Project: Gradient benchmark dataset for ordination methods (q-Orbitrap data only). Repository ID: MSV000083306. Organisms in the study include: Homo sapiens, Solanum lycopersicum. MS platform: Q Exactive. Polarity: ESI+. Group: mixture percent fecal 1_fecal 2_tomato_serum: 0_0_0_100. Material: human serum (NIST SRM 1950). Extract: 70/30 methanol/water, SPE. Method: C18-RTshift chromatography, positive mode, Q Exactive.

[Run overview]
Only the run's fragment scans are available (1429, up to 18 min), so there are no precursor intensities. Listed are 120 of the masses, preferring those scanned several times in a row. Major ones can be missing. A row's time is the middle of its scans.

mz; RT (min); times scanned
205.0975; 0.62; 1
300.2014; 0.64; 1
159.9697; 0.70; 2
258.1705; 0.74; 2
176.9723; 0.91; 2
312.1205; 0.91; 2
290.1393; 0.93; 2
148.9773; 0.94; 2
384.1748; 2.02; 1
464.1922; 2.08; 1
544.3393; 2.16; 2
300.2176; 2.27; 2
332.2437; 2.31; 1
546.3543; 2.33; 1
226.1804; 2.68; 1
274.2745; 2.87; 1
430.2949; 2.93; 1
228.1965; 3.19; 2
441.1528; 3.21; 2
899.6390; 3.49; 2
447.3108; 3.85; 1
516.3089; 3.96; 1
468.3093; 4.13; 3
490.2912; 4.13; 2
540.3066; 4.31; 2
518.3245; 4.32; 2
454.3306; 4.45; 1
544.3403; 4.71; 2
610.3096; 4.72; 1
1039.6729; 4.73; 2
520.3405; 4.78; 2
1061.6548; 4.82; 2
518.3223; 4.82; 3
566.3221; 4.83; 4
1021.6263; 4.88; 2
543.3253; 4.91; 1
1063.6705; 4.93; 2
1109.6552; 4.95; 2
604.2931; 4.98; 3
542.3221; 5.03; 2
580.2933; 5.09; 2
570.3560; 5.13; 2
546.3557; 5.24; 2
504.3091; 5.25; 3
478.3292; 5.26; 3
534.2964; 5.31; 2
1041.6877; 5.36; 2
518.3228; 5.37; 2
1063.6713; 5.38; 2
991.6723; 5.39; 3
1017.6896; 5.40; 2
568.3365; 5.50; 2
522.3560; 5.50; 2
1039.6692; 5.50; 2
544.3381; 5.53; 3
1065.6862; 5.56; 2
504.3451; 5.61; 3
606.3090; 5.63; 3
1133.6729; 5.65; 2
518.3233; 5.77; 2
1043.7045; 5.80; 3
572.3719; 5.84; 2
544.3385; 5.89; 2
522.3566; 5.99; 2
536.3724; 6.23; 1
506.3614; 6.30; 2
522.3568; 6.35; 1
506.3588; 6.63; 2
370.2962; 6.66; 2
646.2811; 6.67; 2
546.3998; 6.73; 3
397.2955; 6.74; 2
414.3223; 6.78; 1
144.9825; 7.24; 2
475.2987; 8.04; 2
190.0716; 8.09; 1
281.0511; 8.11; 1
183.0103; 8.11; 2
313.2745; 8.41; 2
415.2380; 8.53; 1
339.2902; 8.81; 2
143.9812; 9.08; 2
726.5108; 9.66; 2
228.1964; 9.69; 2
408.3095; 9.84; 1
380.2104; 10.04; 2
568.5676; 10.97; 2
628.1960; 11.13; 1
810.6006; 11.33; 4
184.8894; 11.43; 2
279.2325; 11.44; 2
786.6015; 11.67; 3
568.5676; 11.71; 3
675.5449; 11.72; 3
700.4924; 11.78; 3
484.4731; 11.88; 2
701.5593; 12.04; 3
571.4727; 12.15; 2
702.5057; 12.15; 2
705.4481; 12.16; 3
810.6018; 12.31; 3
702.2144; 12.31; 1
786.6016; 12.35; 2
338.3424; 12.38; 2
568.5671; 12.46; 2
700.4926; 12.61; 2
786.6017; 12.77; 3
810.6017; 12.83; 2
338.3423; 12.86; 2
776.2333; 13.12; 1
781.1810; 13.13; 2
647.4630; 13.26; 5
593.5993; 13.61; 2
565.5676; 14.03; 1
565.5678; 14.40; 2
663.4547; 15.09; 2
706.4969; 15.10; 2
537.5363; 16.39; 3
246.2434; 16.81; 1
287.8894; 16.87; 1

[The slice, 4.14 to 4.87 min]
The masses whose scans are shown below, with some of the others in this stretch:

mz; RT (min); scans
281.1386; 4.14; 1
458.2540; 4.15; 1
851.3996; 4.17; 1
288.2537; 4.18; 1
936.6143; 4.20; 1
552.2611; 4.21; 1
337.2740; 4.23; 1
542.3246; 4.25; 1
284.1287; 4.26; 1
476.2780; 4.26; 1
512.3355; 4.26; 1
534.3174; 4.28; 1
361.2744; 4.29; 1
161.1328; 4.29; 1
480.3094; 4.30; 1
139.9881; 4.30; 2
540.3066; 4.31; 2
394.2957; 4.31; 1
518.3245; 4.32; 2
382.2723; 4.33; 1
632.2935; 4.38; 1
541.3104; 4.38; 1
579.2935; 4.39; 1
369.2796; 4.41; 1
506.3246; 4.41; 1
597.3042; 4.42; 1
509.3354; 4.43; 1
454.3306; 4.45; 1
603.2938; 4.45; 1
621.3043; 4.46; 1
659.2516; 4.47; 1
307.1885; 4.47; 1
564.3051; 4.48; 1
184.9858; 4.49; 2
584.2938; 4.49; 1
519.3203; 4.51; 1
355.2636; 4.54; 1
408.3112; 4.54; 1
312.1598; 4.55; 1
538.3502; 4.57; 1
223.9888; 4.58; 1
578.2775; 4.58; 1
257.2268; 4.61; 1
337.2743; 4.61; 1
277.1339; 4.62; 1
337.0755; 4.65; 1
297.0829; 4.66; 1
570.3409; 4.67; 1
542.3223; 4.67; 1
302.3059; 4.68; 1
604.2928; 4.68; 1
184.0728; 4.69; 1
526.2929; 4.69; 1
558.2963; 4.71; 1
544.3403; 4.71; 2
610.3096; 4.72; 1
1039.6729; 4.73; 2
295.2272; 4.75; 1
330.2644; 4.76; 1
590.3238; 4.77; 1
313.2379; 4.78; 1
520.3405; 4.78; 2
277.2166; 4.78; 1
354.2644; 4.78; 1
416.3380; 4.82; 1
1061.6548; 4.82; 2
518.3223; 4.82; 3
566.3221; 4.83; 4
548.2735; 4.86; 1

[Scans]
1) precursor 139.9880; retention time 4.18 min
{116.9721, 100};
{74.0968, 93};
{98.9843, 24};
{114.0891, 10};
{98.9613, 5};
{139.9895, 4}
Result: Reads as inorganic or metal-containing ion. A better scan would help confirm this. Confidence 0.78.

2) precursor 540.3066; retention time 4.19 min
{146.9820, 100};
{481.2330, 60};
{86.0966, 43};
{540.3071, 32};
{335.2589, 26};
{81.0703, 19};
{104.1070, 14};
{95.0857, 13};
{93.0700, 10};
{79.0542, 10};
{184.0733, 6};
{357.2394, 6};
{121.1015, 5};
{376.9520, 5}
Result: C26H48NNaO7P+; most likely C26H48NO7P as [M+Na]+. No structure assigned. Confidence 0.98. Likely class: Glycerophospholipids.
Assigned peaks: 540.3071 = C26H48NNaO7P+ precursor; 481.2330 = C23H39NaO7P+ (C3H9N lost); 335.2589 = C21H35O3+; 146.9820 = C2H5NaO4P+; 121.1015 = C9H13+; 104.1070 = C5H14NO+; 95.0857 = C7H11+; 93.0700 = C7H9+; 86.0966 = C5H12N+; 81.0703 = C6H9+; 79.0542 = C6H7+

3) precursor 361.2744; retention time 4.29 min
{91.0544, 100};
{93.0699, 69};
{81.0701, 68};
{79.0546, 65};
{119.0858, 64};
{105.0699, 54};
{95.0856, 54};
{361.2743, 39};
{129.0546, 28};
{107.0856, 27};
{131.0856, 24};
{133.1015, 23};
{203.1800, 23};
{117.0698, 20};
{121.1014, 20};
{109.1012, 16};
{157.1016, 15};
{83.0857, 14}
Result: The ion is C23H37O3+. Confidence 1.00.
Assigned peaks: 361.2743 = C23H37O3+ precursor; 203.1800 = C15H23+; 157.1016 = C12H13+; 133.1015 = C10H13+; 131.0856 = C10H11+; 129.0546 = C6H9O3+; 121.1014 = C9H13+; 119.0858 = C9H11+; 117.0698 = C9H9+; 109.1012 = C8H13+; 107.0856 = C8H11+; 105.0699 = C8H9+; 95.0856 = C7H11+; 93.0699 = C7H9+; 91.0544 = C7H7+; 83.0857 = C6H11+; 81.0701 = C6H9+; 79.0546 = C6H7+

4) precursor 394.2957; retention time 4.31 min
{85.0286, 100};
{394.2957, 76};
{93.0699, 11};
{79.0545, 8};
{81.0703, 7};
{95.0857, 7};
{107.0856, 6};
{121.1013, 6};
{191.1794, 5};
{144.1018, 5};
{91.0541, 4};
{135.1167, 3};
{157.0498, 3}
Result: The ion is C23H40NO4+. Confidence 1.00.
Assigned peaks: 394.2957 = C23H40NO4+ precursor; 191.1794 = C14H23+; 144.1018 = C7H14NO2+; 121.1013 = C9H13+; 107.0856 = C8H11+; 95.0857 = C7H11+; 93.0699 = C7H9+; 85.0286 = C4H5O2+; 81.0703 = C6H9+; 79.0545 = C6H7+

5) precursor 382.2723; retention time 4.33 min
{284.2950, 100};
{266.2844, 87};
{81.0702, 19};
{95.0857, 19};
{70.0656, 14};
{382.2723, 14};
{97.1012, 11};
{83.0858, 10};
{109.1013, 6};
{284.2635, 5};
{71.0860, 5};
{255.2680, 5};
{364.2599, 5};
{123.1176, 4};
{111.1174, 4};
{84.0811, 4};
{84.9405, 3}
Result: C18H40NO5P, [M+H]+: SPBP 18:0;O2 or an isomer (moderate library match).
Assigned peaks: 382.2723 = C18H41NO5P+ precursor; 284.2950 = C18H38NO+ (H3PO4 lost); 255.2680 = C17H35O+; 95.0857 = C7H11+; 81.0702 = C6H9+

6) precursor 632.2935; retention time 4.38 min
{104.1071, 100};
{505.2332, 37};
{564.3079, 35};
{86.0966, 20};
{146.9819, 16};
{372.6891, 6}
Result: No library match. No confident formula. Low-mass fragments fit 104.1071 C5H14NO+, 86.0966 C5H12N+. Often a marker: 104.1071 (choline), 86.0966 (leucine or isoleucine immonium); isomers are possible.

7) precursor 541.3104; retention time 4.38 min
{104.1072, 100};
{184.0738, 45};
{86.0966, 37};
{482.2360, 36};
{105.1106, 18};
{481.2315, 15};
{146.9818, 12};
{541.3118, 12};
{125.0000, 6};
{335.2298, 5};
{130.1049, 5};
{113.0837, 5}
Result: Likely the lipid LPC 18:3 (C26H48NO7P, [M+Na]+). What was isolated is the M+1 isotope of that ion. Confidence 0.83.

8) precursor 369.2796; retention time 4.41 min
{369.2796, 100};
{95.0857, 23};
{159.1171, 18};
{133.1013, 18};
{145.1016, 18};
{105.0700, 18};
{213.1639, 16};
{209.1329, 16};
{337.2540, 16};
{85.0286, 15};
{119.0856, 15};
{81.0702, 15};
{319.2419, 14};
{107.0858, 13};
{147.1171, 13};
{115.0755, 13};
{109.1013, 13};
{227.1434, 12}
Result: C25H37O2+; most likely C25H40O4 as [M+H-2H2O]+. No structure assigned. Confidence 0.72.
Assigned peaks: 369.2796 = C25H37O2+ precursor; 337.2540 = C24H33O+ (CH4O lost); 319.2419 = C24H31+; 227.1434 = C16H19O+; 213.1639 = C16H21+; 209.1329 = C16H17+; 159.1171 = C12H15+; 147.1171 = C11H15+; 145.1016 = C11H13+; 133.1013 = C10H13+; 119.0856 = C9H11+; 115.0755 = C6H11O2+; 109.1013 = C8H13+; 107.0858 = C8H11+; 105.0700 = C8H9+; 95.0857 = C7H11+; 85.0286 = C4H5O2+; 81.0702 = C6H9+

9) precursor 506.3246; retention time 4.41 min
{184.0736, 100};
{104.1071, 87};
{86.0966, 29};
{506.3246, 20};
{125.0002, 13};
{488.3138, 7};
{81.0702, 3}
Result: Level 3: LPC 17:2 | C25H48NO7P | [M+H]+. The chain is known only by its carbons and double bonds.
Assigned peaks: 506.3246 = C25H49NO7P+ precursor; 488.3138 = C25H47NO6P+ (H2O lost); 184.0736 = C5H15NO4P+; 125.0002 = C2H6O4P+; 104.1071 = C5H14NO+; 86.0966 = C5H12N+

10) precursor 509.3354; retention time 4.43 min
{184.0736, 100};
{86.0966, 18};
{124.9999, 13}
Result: The ion is C24H50N2O7P+. Confidence 0.95.
Possible structures for C24H49N2O7P [M+H]+ (probability): CCCCCCCCCCCCCCCC(=O)NC(COP(=O)([O-])OCC[N+](C)(C)C)C(=O)O (14%); something else (86%)
Assigned peaks: 184.0736 = C5H15NO4P+; 124.9999 = C2H6O4P+; 86.0966 = C5H12N+

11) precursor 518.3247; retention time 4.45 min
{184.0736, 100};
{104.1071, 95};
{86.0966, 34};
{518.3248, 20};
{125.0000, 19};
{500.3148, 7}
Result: This mass peaks at the same time as that of scan 2, and together they fit one molecule, C26H48NO7P, as [M+Na]+ there and [M+H]+ here. Fragments are those of a lysophosphatidylcholine. Mass fits LPC 18:3, C26H48NO7P, as [M+H]+.
Assigned peaks: 518.3248 = C26H49NO7P+ precursor; 500.3148 = C26H47NO6P+ (H2O lost); 184.0736 = C5H15NO4P+; 125.0000 = C2H6O4P+; 104.1071 = C5H14NO+; 86.0966 = C5H12N+

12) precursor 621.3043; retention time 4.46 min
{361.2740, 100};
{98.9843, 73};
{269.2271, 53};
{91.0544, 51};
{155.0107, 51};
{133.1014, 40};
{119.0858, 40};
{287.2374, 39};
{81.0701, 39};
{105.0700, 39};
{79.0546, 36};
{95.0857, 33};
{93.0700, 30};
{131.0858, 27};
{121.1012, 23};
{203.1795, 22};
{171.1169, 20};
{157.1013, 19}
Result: Lipid LPI 20:4 (C29H49O12P, [M+H]+); chains and positions are not fixed. Confidence 0.94.
Assigned peaks: 361.2740 = C23H37O3+; 287.2374 = C20H31O+; 269.2271 = C20H29+; 203.1795 = C15H23+; 171.1169 = C13H15+; 157.1013 = C12H13+; 155.0107 = C3H8O5P+; 133.1014 = C10H13+; 131.0858 = C10H11+; 121.1012 = C9H13+; 119.0858 = C9H11+; 105.0700 = C8H9+; 98.9843 = H4O4P+; 95.0857 = C7H11+; 93.0700 = C7H9+; 91.0544 = C7H7+; 81.0701 = C6H9+; 79.0546 = C6H7+

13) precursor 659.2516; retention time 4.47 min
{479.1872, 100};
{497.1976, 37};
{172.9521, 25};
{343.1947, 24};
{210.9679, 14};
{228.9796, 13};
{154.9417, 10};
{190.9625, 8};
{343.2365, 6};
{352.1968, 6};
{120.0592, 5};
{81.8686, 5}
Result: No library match. No confident formula. Precursor loses C6H10O5 to 497.1976, C6H12O6 to 479.1872.

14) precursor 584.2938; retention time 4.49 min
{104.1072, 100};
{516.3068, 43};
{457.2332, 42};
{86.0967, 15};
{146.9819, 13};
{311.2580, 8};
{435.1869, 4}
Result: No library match. No confident formula. Low-mass fragments fit 104.1072 C5H14NO+, 86.0967 C5H12N+. Often a marker: 104.1072 (choline); isomers are possible.

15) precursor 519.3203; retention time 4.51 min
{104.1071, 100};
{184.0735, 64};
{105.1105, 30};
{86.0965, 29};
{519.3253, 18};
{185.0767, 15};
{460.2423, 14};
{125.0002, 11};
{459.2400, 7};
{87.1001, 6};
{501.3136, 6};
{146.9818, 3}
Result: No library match. No confident formula. Low-mass fragments fit 104.1071 C5H14NO+, 86.0965 C5H12N+. Often a marker: 104.1071 (choline); isomers are possible.

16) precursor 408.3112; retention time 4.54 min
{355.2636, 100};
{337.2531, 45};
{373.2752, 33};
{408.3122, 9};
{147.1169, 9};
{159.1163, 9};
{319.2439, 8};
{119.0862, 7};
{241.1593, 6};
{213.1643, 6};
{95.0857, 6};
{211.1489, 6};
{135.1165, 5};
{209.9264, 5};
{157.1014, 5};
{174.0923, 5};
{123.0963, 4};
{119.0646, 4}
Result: C24H42NO4+; most likely C24H38O4 as [M+NH4]+. No structure assigned. Confidence 0.94.
Possible structures for C24H38O4 [M+NH4]+ (probability): 12alpha-hydroxy-3-oxo-5beta-cholan-24-oate, CC(CCC(=O)O)C1CCC2C3CCC4CC(=O)CCC4(C)C3CC(O)C12C (28%); 7alpha-hydroxy-3-oxo-5beta-cholan-24-oate, CC(CCC(=O)O)C1CCC2C3C(O)CC4CC(=O)CCC4(C)C3CCC12C (21%); CC(CCC(=O)O)C1CCC2C3CC(=O)C4CC(O)CCC4(C)C3CCC12C (3%); something else (48%)
Assigned peaks: 408.3122 = C24H42NO4+ precursor; 373.2752 = C24H37O3+ (H2O + NH3 lost); 355.2636 = C24H35O2+ (2 H2O + NH3 lost); 337.2531 = C24H33O+; 213.1643 = C16H21+; 211.1489 = C16H19+; 174.0923 = C11H12NO+; 159.1163 = C12H15+; 157.1014 = C12H13+; 147.1169 = C11H15+; 135.1165 = C10H15+; 119.0862 = C9H11+; 95.0857 = C7H11+

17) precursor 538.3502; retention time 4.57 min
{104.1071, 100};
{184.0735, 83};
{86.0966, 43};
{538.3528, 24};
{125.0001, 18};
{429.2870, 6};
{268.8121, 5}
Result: Lipid LPC 18:1;O (C26H52NO8P, [M+H]+); chains and positions are not fixed. Confidence 0.91.
Assigned peaks: 538.3528 = C26H53NO8P+ precursor; 184.0735 = C5H15NO4P+; 125.0001 = C2H6O4P+; 104.1071 = C5H14NO+; 86.0966 = C5H12N+

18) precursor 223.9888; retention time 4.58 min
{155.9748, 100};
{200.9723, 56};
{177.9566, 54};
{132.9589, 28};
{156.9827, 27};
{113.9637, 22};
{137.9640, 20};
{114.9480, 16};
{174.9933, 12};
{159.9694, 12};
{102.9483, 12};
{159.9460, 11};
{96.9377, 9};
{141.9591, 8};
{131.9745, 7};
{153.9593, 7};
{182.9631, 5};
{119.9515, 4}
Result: Reads as inorganic or metal-containing ion. Confidence 0.80.

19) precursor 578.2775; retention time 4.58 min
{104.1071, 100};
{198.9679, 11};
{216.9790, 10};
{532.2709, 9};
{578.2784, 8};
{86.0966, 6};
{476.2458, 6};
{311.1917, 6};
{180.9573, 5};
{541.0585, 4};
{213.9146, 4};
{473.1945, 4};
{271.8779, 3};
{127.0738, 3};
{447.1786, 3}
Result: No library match. No confident formula. Low-mass fragments fit 104.1071 C5H14NO+, 86.0966 C5H12N+. Often a marker: 104.1071 (choline); isomers are possible.

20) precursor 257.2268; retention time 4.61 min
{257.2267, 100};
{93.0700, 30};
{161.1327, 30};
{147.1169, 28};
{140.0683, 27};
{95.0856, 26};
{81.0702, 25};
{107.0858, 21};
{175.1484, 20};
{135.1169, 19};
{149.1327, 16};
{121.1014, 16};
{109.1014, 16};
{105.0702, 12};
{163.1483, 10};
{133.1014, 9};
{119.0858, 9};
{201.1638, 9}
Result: The ion is C19H29+. Confidence 1.00.
Assigned peaks: 257.2267 = C19H29+ precursor; 201.1638 = C15H21+ (C4H8 lost); 175.1484 = C13H19+ (C6H10 lost); 163.1483 = C12H19+ (C7H10 lost); 161.1327 = C12H17+ (C7H12 lost); 149.1327 = C11H17+; 147.1169 = C11H15+; 135.1169 = C10H15+; 133.1014 = C10H13+; 121.1014 = C9H13+; 119.0858 = C9H11+; 109.1014 = C8H13+; 107.0858 = C8H11+; 105.0702 = C8H9+; 95.0856 = C7H11+; 93.0700 = C7H9+; 81.0702 = C6H9+

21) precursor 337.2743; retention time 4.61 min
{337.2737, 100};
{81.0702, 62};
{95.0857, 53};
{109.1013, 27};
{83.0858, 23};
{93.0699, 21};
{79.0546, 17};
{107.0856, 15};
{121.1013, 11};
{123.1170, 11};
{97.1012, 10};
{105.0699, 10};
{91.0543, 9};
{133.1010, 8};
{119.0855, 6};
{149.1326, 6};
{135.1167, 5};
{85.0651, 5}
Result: The ion is C21H37O3+. May be an in-source fragment. Confidence 1.00.
Assigned peaks: 337.2737 = C21H37O3+ precursor; 149.1326 = C11H17+; 135.1167 = C10H15+; 133.1010 = C10H13+; 123.1170 = C9H15+; 121.1013 = C9H13+; 119.0855 = C9H11+; 109.1013 = C8H13+; 107.0856 = C8H11+; 105.0699 = C8H9+; 97.1012 = C7H13+; 95.0857 = C7H11+; 93.0699 = C7H9+; 91.0543 = C7H7+; 85.0651 = C5H9O+; 83.0858 = C6H11+; 81.0702 = C6H9+; 79.0546 = C6H7+

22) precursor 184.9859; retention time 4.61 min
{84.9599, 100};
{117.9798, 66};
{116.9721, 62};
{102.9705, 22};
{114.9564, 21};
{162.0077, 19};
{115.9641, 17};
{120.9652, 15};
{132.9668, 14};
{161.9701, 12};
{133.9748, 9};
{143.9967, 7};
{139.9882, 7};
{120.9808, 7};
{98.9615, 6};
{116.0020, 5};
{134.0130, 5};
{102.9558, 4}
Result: Reads as inorganic or metal-containing ion. Confidence 0.80.

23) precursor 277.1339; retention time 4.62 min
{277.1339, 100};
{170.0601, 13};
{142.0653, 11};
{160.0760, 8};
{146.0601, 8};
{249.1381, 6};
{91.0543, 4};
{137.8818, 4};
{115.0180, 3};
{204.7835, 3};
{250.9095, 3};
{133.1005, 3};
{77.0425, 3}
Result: The ion is C18H17N2O+. Confidence 1.00.
Assigned peaks: 277.1339 = C18H17N2O+ precursor; 249.1381 = C17H17N2+ (CO lost); 170.0601 = C11H8NO+; 160.0760 = C10H10NO+; 146.0601 = C9H8NO+; 142.0653 = C10H8N+; 133.1005 = C10H13+; 91.0543 = C7H7+

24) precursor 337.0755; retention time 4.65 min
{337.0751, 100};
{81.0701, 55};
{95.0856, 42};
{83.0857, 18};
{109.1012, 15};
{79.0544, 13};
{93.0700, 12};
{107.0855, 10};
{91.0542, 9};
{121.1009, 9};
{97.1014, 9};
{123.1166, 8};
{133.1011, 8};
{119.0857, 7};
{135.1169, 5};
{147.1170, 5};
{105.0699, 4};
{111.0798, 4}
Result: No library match. Candidate ion formulas, none certain: C16H17O6S+, score 0.34; C18H19Cl2O2+, score 0.25. Low-mass fragments fit 147.1170 C11H15+, 135.1169 C10H15+, 133.1011 C10H13+, 123.1166 C9H15+, 121.1009 C9H13+, 119.0857 C9H11+, 109.1012 C8H13+, 107.0855 C8H11+, 105.0699 C8H9+, 97.1014 C7H13+, 95.0856 C7H11+, 93.0700 C7H9+, 91.0542 C7H7+, 83.0857 C6H11+, 81.0701 C6H9+, 79.0544 C6H7+. Often a marker: 91.0542 (benzyl or tropylium); isomers are possible.

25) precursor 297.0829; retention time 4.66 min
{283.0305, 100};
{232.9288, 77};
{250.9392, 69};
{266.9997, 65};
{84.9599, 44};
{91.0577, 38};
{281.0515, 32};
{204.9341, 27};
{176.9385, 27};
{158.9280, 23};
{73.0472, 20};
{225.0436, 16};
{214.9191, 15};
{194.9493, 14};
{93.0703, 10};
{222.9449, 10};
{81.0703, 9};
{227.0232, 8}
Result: Probably not a sample metabolite as such: iron adduct ion, FeC10H25O4S+. Confidence 0.56.

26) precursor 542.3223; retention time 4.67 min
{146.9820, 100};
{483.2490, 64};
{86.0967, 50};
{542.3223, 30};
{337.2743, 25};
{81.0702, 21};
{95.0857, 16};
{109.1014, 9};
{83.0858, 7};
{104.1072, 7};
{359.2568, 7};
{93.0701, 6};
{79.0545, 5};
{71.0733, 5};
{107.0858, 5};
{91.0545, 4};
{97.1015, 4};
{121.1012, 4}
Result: C26H50NNaO7P+; most likely C26H50NO7P as [M+Na]+. No structure assigned. Confidence 0.98.
Assigned peaks: 542.3223 = C26H50NNaO7P+ precursor; 483.2490 = C23H41NaO7P+ (C3H9N lost); 359.2568 = C21H36NaO3+; 337.2743 = C21H37O3+; 146.9820 = C2H5NaO4P+; 109.1014 = C8H13+; 107.0858 = C8H11+; 104.1072 = C5H14NO+; 95.0857 = C7H11+; 93.0701 = C7H9+; 86.0967 = C5H12N+; 83.0858 = C6H11+; 81.0702 = C6H9+; 79.0545 = C6H7+

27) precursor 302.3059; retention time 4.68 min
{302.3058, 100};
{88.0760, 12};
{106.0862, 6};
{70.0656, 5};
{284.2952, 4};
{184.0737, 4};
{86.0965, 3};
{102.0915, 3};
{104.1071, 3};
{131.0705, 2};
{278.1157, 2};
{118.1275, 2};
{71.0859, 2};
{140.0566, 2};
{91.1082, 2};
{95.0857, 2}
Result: Level 4: C18H39NO2 | [M+H]+.
Assigned peaks: 302.3058 = C18H40NO2+ precursor; 284.2952 = C18H38NO+ (H2O lost); 106.0862 = C4H12NO2+; 104.1071 = C5H14NO+; 102.0915 = C5H12NO+; 95.0857 = C7H11+; 88.0760 = C4H10NO+; 86.0965 = C5H12N+; 71.0859 = C5H11+; 70.0656 = C4H8N+

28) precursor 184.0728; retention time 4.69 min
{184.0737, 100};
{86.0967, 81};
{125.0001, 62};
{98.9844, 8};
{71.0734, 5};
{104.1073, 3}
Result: The ion is C5H15NO4P+. May be an in-source fragment. Confidence 1.00.
Assigned peaks: 184.0737 = C5H15NO4P+ precursor; 125.0001 = C2H6O4P+ (C3H9N lost); 98.9844 = H4O4P+ (C5H11N lost); 86.0967 = C5H12N+ (H3PO4 lost)

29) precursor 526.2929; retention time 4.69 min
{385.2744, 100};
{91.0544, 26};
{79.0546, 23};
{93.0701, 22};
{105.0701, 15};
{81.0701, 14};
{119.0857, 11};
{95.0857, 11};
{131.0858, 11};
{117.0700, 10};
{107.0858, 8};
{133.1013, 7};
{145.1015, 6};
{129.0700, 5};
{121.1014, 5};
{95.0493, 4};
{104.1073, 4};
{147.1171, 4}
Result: Lipid: LPE 22:6 (C27H44NO7P, [M+H]+).
Assigned peaks: 385.2744 = C25H37O3+; 145.1015 = C11H13+; 133.1013 = C10H13+; 131.0858 = C10H11+; 129.0700 = C10H9+; 121.1014 = C9H13+; 119.0857 = C9H11+; 117.0700 = C9H9+; 107.0858 = C8H11+; 105.0701 = C8H9+; 95.0857 = C7H11+; 95.0493 = C6H7O+; 93.0701 = C7H9+; 91.0544 = C7H7+; 81.0701 = C6H9+; 79.0546 = C6H7+

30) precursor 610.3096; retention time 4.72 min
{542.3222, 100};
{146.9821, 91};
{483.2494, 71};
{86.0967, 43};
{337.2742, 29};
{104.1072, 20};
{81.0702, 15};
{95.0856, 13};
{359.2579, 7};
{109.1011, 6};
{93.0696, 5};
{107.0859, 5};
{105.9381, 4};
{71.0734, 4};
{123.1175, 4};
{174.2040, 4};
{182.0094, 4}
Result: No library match. No confident formula. Low-mass fragments fit 109.1011 C8H13+, 104.1072 C5H14NO+, 95.0856 C7H11+, 86.0967 C5H12N+, 81.0702 C6H9+. Often a marker: 104.1072 (choline), 86.0967 (leucine or isoleucine immonium); isomers are possible.

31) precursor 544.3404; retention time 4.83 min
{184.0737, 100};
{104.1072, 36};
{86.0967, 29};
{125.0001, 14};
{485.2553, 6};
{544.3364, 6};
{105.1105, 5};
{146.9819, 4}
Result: Lipid LPC 20:4 (C28H50NO7P, [M+H]+); chains and positions are not fixed. Confidence 0.93.
Assigned peaks: 544.3364 = C28H51NO7P+ precursor; 184.0737 = C5H15NO4P+; 125.0001 = C2H6O4P+; 104.1072 = C5H14NO+; 86.0967 = C5H12N+

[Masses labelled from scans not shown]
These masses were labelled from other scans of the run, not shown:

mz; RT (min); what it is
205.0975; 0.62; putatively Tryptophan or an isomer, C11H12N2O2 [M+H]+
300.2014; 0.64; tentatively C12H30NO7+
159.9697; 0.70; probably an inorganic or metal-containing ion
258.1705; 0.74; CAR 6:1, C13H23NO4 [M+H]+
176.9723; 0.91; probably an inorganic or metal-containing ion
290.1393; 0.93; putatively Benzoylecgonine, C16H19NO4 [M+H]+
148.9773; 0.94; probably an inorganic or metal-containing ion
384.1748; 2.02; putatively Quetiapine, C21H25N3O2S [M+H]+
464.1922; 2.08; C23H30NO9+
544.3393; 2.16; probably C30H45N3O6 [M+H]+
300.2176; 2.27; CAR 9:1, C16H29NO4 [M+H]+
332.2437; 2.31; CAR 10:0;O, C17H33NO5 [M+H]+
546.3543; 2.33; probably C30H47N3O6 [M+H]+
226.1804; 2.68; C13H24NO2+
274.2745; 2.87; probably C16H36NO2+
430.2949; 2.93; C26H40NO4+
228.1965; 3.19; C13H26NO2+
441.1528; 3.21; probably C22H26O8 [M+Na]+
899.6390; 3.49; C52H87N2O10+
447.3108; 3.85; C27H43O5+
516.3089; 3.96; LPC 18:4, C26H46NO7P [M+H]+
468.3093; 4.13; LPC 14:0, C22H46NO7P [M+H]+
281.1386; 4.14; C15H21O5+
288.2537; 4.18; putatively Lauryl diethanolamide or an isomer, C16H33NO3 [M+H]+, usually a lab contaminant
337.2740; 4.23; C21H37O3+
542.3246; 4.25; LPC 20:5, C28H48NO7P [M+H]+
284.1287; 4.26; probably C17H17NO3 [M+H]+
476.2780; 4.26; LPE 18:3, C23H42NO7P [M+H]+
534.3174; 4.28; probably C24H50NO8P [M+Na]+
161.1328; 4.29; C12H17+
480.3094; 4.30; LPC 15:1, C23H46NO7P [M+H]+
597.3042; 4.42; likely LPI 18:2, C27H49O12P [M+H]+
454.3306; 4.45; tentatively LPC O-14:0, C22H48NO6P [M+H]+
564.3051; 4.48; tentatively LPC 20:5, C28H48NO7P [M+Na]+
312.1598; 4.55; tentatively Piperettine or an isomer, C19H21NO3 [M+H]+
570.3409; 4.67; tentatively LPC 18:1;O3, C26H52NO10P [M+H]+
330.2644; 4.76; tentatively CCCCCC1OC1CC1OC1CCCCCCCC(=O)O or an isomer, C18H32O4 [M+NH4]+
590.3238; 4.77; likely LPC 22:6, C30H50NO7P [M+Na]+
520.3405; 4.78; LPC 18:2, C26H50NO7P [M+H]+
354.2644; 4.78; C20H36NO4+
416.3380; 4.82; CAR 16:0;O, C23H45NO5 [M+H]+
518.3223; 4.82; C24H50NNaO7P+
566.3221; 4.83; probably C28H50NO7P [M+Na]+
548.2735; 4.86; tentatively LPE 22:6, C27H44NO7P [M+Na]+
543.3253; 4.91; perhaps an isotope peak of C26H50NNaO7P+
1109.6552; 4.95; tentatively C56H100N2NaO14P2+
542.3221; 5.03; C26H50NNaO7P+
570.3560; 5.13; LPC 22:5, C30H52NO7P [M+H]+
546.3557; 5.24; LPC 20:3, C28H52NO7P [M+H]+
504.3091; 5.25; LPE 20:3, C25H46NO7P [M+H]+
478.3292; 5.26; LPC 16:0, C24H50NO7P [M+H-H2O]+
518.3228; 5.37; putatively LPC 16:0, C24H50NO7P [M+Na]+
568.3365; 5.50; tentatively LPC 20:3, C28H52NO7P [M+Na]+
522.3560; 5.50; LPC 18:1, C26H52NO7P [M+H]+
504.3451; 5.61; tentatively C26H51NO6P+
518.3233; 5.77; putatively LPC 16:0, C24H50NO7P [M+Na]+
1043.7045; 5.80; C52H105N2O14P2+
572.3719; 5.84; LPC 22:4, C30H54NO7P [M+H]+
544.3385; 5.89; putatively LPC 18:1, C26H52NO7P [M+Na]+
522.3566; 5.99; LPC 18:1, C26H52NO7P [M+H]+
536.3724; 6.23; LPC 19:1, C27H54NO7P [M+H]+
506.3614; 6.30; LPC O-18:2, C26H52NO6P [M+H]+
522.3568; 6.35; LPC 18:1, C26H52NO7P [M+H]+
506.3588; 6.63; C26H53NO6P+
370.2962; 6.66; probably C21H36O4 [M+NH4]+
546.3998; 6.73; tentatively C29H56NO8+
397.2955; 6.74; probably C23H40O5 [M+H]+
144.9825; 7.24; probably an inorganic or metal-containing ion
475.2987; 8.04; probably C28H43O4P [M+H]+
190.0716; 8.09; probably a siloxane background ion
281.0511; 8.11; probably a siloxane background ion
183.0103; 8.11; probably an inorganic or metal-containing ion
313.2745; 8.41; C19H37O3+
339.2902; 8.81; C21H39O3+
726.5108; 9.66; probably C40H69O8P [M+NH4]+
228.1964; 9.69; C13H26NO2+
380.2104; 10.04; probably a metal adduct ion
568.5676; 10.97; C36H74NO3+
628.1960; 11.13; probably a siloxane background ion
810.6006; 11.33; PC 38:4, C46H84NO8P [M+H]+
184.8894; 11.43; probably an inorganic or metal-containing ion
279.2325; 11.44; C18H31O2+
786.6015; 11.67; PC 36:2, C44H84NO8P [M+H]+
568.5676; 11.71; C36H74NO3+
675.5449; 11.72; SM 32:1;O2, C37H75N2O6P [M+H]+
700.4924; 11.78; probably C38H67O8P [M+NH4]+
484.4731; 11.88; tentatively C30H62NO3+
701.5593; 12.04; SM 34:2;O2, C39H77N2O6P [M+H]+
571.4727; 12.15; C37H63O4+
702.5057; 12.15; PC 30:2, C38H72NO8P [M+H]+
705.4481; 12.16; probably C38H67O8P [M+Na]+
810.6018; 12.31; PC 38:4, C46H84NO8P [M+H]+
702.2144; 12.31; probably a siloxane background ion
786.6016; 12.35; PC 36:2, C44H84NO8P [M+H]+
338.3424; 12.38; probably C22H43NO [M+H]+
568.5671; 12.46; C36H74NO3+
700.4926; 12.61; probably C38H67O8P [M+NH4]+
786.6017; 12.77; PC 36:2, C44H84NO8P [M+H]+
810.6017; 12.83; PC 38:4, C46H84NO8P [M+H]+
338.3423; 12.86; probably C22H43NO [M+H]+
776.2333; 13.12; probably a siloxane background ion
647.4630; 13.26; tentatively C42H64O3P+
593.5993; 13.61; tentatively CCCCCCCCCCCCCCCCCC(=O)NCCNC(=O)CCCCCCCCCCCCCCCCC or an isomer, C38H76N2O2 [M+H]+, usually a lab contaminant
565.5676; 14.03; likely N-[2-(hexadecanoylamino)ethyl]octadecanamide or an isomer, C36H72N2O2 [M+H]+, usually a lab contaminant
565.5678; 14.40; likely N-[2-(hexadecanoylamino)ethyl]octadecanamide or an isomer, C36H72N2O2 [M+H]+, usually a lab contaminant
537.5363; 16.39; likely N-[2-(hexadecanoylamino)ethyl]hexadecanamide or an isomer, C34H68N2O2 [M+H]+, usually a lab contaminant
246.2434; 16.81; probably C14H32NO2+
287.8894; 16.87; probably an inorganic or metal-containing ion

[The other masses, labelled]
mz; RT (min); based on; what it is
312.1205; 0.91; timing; probably [M+Na]+ of the molecule that gives 290.1393 (putatively Benzoylecgonine)
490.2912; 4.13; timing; probably [M+Na]+ of the molecule that gives 468.3093 (LPC 14:0)
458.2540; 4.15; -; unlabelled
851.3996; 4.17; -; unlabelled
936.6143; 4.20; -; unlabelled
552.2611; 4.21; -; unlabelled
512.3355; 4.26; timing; probably [M+H]+ of the molecule that gives 534.3174 (C24H50NO8P)
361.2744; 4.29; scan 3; C23H37O3+
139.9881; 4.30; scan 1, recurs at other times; probably an inorganic or metal-containing ion (perhaps background, or a peak's tail)
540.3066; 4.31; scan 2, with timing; probably [M+Na]+ of the molecule that gives 518.3245 (LPC 18:3)
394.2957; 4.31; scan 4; C23H40NO4+
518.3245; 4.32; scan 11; LPC 18:3, C26H48NO7P [M+H]+
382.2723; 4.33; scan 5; tentatively SPBP 18:0;O2 or an isomer, C18H40NO5P [M+H]+
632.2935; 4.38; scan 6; unlabelled
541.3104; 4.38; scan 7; perhaps an isotope peak of C26H48NNaO7P+
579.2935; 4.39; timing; probably [M+H-H2O]+ of the molecule that gives 597.3042 (likely LPI 18:2)
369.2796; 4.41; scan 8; probably C25H40O4 [M+H-2H2O]+
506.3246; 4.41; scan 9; LPC 17:2, C25H48NO7P [M+H]+
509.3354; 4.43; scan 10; C24H50N2O7P+
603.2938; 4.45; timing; probably [M+H-H2O]+ of the molecule that gives 621.3043 (LPI 20:4)
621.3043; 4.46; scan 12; LPI 20:4, C29H49O12P [M+H]+
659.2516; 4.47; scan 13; unlabelled
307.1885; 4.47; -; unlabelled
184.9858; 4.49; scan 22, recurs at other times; probably an inorganic or metal-containing ion (perhaps background, or a peak's tail)
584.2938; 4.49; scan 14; unlabelled
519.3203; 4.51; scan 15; unlabelled
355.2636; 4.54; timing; probably [M+H-2H2O]+ of the molecule that gives 408.3112 (C24H38O4)
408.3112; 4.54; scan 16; probably C24H38O4 [M+NH4]+
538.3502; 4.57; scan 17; LPC 18:1;O, C26H52NO8P [M+H]+
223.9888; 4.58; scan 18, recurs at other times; probably an inorganic or metal-containing ion (perhaps background, or a peak's tail)
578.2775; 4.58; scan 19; unlabelled
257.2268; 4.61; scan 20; C19H29+
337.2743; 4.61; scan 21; C21H37O3+
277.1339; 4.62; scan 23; C18H17N2O+
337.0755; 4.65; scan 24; unlabelled
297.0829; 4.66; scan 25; probably an iron adduct ion
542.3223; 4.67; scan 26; probably C26H50NO7P [M+Na]+
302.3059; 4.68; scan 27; probably C18H39NO2 [M+H]+
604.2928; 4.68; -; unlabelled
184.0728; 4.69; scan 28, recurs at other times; C5H15NO4P+ (perhaps background, or a peak's tail)
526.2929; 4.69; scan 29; LPE 22:6, C27H44NO7P [M+H]+
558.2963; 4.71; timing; probably [M+K]+ of the molecule that gives 520.3405 (LPC 18:2)
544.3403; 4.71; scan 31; LPC 20:4, C28H50NO7P [M+H]+
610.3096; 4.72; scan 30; unlabelled
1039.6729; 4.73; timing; probably [2M+H]+ of the molecule that gives 520.3405 (LPC 18:2)
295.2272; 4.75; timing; probably [M+H-H2O]+ of the molecule that gives 330.2644 (tentatively CCCCCC1OC1CC1OC1CCCCCCCC(=O)O or an isomer)
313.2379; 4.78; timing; probably [M+H]+ of the molecule that gives 330.2644 (tentatively CCCCCC1OC1CC1OC1CCCCCCCC(=O)O or an isomer)
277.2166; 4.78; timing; probably [M+H-2H2O]+ of the molecule that gives 330.2644 (tentatively CCCCCC1OC1CC1OC1CCCCCCCC(=O)O or an isomer)
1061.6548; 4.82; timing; probably [2M+Na]+ of the molecule that gives 520.3405 (LPC 18:2)
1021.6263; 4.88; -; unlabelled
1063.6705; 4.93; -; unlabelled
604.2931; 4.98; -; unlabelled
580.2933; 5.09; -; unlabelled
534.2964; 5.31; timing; probably [M+K]+ of the molecule that gives 518.3228 (putatively LPC 16:0)
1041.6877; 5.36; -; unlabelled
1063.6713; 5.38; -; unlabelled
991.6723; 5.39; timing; probably [2M+H]+ of the molecule that gives 518.3228 (putatively LPC 16:0)
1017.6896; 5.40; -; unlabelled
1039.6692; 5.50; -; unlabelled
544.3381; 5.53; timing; probably [M+Na]+ of the molecule that gives 522.3560 (LPC 18:1)
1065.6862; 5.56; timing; probably [2M+Na]+ of the molecule that gives 522.3560 (LPC 18:1)
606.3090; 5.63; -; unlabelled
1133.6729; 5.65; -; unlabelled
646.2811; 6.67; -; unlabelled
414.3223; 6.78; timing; probably [M+NH4]+ of the molecule that gives 397.2955 (C23H40O5)
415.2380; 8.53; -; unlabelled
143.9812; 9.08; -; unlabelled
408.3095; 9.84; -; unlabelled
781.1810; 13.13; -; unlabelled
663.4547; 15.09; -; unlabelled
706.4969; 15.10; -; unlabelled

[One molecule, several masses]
- At 0.93 min, 2 masses probably come from one molecule, putatively Benzoylecgonine (C16H19NO4): 290.1393 [M+H]+ and 312.1205 [M+Na]+.
- At 4.13 min, 2 masses probably come from one molecule, LPC 14:0 (C22H46NO7P): 468.3093 [M+H]+ and 490.2912 [M+Na]+.
- At 4.28 min, 2 masses probably come from one molecule, C24H50NO8P: 534.3174 [M+Na]+ and 512.3355 [M+H]+.
- At 4.32 min, 2 masses probably come from one molecule, LPC 18:3 (C26H48NO7P): 518.3245 [M+H]+ and 540.3066 [M+Na]+.
- At 4.42 min, 2 masses probably come from one molecule, likely LPI 18:2 (C27H49O12P): 597.3042 [M+H]+ and 579.2935 [M+H-H2O]+.
- At 4.46 min, 2 masses probably come from one molecule, LPI 20:4 (C29H49O12P): 621.3043 [M+H]+ and 603.2938 [M+H-H2O]+.
- At 4.54 min, 2 masses probably come from one molecule, C24H38O4: 408.3112 [M+NH4]+ and 355.2636 [M+H-2H2O]+.
- At 4.76 min, 4 masses probably come from one molecule, tentatively CCCCCC1OC1CC1OC1CCCCCCCC(=O)O or an isomer (C18H32O4): 330.2644 [M+NH4]+, 313.2379 [M+H]+, 295.2272 [M+H-H2O]+ and 277.2166 [M+H-2H2O]+.
- At 4.78 min, 4 masses probably come from one molecule, LPC 18:2 (C26H50NO7P): 520.3405 [M+H]+, 558.2963 [M+K]+, 1039.6729 [2M+H]+ and 1061.6548 [2M+Na]+.
- At 5.37 min, 3 masses probably come from one molecule, putatively LPC 16:0 (C24H50NO7P): 518.3228 [M+Na]+, 534.2964 [M+K]+ and 991.6723 [2M+H]+.
- At 5.50 min, 3 masses probably come from one molecule, LPC 18:1 (C26H52NO7P): 522.3560 [M+H]+, 544.3381 [M+Na]+ and 1065.6862 [2M+Na]+.
- At 6.74 min, 2 masses probably come from one molecule, C23H40O5: 397.2955 [M+H]+ and 414.3223 [M+NH4]+.